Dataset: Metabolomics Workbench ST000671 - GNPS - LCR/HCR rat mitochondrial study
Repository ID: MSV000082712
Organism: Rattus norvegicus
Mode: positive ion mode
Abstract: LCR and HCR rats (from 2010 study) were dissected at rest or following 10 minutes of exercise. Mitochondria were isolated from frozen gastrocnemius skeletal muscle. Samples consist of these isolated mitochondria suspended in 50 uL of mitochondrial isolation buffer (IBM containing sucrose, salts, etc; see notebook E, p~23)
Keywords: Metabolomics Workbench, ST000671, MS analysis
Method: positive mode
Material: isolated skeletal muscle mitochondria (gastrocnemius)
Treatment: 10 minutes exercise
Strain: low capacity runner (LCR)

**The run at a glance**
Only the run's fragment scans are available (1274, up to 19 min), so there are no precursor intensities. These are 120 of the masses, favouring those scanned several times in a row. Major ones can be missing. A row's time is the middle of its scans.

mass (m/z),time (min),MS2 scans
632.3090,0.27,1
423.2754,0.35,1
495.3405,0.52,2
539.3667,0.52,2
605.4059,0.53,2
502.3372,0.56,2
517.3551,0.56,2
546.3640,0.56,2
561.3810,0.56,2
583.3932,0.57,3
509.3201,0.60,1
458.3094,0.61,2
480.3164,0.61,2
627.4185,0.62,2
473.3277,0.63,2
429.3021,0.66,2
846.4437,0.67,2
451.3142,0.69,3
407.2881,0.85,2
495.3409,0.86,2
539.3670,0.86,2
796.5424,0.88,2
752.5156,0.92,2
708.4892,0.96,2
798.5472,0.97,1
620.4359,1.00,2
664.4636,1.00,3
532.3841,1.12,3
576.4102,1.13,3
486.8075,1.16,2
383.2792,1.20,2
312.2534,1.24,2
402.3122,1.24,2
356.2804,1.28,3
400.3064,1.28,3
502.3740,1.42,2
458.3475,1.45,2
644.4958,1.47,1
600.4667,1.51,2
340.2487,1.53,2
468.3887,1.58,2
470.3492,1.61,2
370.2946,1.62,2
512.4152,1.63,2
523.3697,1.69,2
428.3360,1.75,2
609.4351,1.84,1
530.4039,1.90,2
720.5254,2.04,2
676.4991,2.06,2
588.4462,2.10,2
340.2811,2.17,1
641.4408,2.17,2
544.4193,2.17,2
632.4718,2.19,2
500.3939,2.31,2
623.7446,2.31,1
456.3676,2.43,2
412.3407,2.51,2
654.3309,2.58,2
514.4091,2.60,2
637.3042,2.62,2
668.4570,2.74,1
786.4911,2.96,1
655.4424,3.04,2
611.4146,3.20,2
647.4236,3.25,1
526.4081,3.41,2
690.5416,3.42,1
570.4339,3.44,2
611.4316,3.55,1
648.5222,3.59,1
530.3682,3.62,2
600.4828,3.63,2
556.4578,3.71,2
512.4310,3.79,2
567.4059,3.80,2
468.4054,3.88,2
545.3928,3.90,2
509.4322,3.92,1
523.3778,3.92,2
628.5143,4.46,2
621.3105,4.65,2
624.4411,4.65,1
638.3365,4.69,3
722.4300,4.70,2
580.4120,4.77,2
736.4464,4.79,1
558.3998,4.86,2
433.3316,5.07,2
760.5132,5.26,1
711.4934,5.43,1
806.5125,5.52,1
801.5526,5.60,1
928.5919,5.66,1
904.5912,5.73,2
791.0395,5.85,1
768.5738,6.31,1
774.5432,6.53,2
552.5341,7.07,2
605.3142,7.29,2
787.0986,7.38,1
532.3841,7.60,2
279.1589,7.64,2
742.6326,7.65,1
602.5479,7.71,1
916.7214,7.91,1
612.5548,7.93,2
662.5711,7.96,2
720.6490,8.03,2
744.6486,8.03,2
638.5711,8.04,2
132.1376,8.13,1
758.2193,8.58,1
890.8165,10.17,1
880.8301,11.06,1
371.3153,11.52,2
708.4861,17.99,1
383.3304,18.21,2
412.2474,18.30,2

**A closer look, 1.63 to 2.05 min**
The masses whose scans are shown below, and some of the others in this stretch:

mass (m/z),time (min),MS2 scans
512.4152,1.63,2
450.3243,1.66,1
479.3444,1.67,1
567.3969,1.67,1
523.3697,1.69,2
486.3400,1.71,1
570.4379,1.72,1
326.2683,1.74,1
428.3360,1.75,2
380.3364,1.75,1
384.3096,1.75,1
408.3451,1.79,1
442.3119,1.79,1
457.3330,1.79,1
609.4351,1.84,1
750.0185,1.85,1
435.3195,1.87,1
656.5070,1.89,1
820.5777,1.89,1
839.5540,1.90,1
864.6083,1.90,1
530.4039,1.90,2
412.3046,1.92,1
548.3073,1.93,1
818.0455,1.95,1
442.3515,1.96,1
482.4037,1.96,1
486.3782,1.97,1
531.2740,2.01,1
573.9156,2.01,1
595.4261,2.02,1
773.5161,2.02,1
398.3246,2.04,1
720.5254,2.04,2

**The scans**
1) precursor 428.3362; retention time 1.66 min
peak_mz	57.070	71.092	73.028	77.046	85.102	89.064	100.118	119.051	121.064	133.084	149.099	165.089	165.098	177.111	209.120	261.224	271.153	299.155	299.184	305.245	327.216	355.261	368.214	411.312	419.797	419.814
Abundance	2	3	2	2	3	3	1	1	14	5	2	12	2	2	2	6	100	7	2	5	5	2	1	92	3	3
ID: Likely formula C24H42O5 ([M+NH4]+, ion C24H46NO5+).
Peak formulas, by exact mass: 411.312 = C24H43O5+ (NH3 lost); 327.216 = C18H31O5+; 271.153 = C14H23O5+; 121.064 = C8H9O+

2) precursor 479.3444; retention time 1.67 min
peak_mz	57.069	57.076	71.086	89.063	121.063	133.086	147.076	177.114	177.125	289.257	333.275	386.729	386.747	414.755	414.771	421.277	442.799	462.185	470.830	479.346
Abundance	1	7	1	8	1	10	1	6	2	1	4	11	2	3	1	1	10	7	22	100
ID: By mass alone: 147.076 C5H11N2O3+, 133.086 C6H13O3+. Formula: undetermined. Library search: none.

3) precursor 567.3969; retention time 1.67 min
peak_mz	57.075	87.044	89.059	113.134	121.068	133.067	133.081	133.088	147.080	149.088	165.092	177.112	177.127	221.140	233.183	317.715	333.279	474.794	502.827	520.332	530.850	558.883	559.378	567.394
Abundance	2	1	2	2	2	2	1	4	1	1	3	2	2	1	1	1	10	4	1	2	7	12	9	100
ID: By mass alone: 89.059 C4H9O2+, 87.044 C4H7O2+. Formula: undetermined. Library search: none.

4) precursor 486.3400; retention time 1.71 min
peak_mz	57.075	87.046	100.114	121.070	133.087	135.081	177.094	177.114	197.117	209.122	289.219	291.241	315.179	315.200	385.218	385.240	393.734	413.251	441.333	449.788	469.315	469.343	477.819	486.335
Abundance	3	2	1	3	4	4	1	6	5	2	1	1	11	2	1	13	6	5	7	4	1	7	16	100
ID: By mass alone: 135.081 C9H11O+, 133.087 C6H13O3+. Formula: undetermined. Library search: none.

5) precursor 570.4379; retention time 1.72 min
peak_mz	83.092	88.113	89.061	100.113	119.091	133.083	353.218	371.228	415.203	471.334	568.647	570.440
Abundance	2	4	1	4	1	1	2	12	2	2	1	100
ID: By mass alone: 100.113 C6H14N+, 88.113 C5H14N+. Formula: undetermined. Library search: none.

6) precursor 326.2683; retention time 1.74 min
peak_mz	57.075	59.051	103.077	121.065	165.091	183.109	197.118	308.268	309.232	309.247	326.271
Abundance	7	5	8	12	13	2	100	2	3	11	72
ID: Likely formula C19H32O3 ([M+NH4]+, ion C19H36NO3+).
Peak formulas, by exact mass: 326.271 = precursor; 197.118 = C11H17O3+; 165.091 = C10H13O2+; 121.065 = C8H9O+
Chance of each structure for C19H32O3 [M+NH4]+: COCCOCCOc1ccc(C(C)(C)CC(C)(C)C)cc1 (in silico) (0.14); none of these (0.86)

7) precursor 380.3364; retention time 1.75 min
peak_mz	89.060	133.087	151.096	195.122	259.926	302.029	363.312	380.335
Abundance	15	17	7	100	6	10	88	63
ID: [M+NH4]+ of C20H42O5; probably 3,6,9,12-Tetraoxatetracosan-1-ol, CCCCCCCCCCCCOCCOCCOCCOCCO or a near isomer. Likely class: Organooxygen compounds.
Peak formulas, by exact mass: 380.335 = precursor; 363.312 = C20H43O5+ (NH3 lost); 195.122 = C8H19O5+; 151.096 = C6H15O4+

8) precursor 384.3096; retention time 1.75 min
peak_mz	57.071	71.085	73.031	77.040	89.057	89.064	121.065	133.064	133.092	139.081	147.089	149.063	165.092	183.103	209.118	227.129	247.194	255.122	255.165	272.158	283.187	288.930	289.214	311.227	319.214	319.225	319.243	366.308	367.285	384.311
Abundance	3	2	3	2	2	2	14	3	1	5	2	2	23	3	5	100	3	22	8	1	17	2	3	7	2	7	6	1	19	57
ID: Tentative formulas, best first: C22H42NO4+, score 0.67. Assuming C22H42NO4+: fragments: 367.285 C22H39O4+, 227.129 C12H19O4+, 209.118 C12H17O3+, 121.065 C8H9O+. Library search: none.

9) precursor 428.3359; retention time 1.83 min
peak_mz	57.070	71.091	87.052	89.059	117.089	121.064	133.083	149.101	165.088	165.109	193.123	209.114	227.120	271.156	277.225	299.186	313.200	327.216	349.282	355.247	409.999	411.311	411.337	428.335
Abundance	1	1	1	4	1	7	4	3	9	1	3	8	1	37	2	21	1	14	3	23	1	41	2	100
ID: Ion formula probably C24H46NO5+.
Peak formulas, by exact mass: 428.335 = precursor; 411.311 = C24H43O5+ (NH3 lost); 355.247 = C20H35O5+ (C4H11N lost); 327.216 = C18H31O5+; 299.186 = C16H27O5+; 271.156 = C14H23O5+; 193.123 = C12H17O2+

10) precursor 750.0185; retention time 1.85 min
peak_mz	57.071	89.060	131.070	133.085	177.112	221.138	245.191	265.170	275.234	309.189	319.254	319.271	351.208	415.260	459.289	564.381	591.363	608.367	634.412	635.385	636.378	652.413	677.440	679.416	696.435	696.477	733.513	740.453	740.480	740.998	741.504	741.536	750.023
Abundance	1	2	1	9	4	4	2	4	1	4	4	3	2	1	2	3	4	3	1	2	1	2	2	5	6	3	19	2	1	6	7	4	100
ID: By mass alone: 89.060 C4H9O2+, 57.071 C4H9+. Formula: undetermined. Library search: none.

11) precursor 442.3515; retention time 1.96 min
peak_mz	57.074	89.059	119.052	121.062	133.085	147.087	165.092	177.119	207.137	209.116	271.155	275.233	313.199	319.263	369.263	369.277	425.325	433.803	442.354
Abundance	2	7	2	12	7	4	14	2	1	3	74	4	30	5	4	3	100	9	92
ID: Mass differences fit NH3 to 425.325. By mass alone: 89.059 C4H9O2+. Formula: undetermined. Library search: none.

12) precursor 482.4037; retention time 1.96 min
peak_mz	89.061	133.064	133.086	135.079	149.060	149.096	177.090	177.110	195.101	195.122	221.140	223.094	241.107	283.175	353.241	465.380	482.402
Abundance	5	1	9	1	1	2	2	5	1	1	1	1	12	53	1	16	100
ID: Likely formula C25H52O7 ([M+NH4]+, ion C25H56NO7+). Likely class: Organooxygen compounds.
Peak formulas, by exact mass: 482.402 = precursor; 465.380 = C25H53O7+ (NH3 lost); 283.175 = C12H27O7+; 149.096 = C10H13O+
Chance of each structure for C25H52O7 [M+NH4]+: CCCCCCCCCCCCCOCCOCCOCCOCCOCCOCCO (0.22); CCCCCCCCCCCC(C)OCCOCCOCCOCCOCCOCCO (in silico) (0.10); none of these (0.68)

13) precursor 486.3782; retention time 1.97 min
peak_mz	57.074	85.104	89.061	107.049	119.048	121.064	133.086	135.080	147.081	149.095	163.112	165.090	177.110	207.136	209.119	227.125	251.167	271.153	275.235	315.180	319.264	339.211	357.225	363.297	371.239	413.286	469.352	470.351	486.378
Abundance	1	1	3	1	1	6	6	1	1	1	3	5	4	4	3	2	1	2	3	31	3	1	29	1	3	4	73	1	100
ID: Likely formula C27H48O6 ([M+NH4]+, ion C27H52NO6+). Likely class: Benzene and substituted derivatives.
Peak formulas, by exact mass: 486.378 = precursor; 469.352 = C27H49O6+ (NH3 lost); 315.180 = C16H27O6+; 165.090 = C10H13O2+; 121.064 = C8H9O+
Chance of each structure for C27H48O6 [M+NH4]+: CC(C)c1cc(C(C)(C)CC(C)(C)C)ccc1OCCOCCOCCOCCOCCO (in silico) (0.11); none of these (0.89)

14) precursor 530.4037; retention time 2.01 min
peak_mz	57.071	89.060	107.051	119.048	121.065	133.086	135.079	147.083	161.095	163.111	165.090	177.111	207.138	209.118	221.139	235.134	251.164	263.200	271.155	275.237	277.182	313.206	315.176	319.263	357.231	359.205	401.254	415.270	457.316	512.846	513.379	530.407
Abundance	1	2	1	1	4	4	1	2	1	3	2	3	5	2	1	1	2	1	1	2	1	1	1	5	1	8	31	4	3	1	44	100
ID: Likely formula C29H52O7 ([M+NH4]+, ion C29H56NO7+). Likely class: Benzene and substituted derivatives.
Peak formulas, by exact mass: 530.407 = precursor; 513.379 = C29H53O7+ (NH3 lost); 457.316 = C25H45O7+ (C4H11N lost); 415.270 = C22H39O7+; 401.254 = C21H37O7+; 359.205 = C18H31O7+; 251.164 = C15H23O3+; 207.138 = C13H19O2+; 163.111 = C11H15O+; 121.065 = C8H9O+

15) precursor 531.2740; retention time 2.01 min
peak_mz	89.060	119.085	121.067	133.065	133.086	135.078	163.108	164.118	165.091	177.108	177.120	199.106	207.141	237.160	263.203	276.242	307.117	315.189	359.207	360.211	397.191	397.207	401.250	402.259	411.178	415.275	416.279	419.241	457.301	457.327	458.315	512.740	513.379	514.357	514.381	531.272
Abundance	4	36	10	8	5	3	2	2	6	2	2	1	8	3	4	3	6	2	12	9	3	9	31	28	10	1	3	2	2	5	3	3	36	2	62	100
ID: Ion formula probably C33H39O6+. This ion alone may not settle the call.

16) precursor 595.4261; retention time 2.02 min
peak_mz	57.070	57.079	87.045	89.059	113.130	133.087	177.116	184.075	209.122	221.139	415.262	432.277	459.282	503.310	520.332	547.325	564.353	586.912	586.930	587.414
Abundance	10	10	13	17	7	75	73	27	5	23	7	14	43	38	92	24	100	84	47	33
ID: By mass alone: 89.059 C4H9O2+, 87.045 C4H7O2+, 57.070 C4H9+. Formula: undetermined. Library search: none.

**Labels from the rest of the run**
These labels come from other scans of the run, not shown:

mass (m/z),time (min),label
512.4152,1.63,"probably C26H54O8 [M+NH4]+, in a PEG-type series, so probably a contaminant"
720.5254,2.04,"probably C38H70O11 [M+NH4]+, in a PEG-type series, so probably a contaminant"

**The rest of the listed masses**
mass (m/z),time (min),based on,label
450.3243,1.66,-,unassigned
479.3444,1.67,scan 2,unassigned
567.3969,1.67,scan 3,unassigned
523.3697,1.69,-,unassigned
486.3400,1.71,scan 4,unassigned
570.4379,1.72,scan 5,unassigned
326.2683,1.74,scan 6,"probably C19H32O3 [M+NH4]+, in a PEG-type series, so probably a contaminant"
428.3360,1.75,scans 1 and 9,probably C24H42O5 [M+NH4]+
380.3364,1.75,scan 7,"likely 3,6,9,12-Tetraoxatetracosan-1-ol or an isomer, C20H42O5 [M+NH4]+, usually a lab contaminant"
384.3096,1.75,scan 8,unassigned
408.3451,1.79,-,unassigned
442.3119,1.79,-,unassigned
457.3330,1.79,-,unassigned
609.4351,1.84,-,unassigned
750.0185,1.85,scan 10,unassigned
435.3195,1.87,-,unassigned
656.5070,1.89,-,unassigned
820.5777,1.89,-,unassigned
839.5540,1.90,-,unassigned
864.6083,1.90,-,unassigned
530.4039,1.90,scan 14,probably C29H52O7 [M+NH4]+
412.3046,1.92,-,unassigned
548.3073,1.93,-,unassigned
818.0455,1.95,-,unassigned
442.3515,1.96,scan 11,unassigned
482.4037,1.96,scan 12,probably C25H52O7 [M+NH4]+
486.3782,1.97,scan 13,probably C27H48O6 [M+NH4]+
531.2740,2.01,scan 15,tentatively C33H39O6+
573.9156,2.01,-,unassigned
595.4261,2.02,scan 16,unassigned
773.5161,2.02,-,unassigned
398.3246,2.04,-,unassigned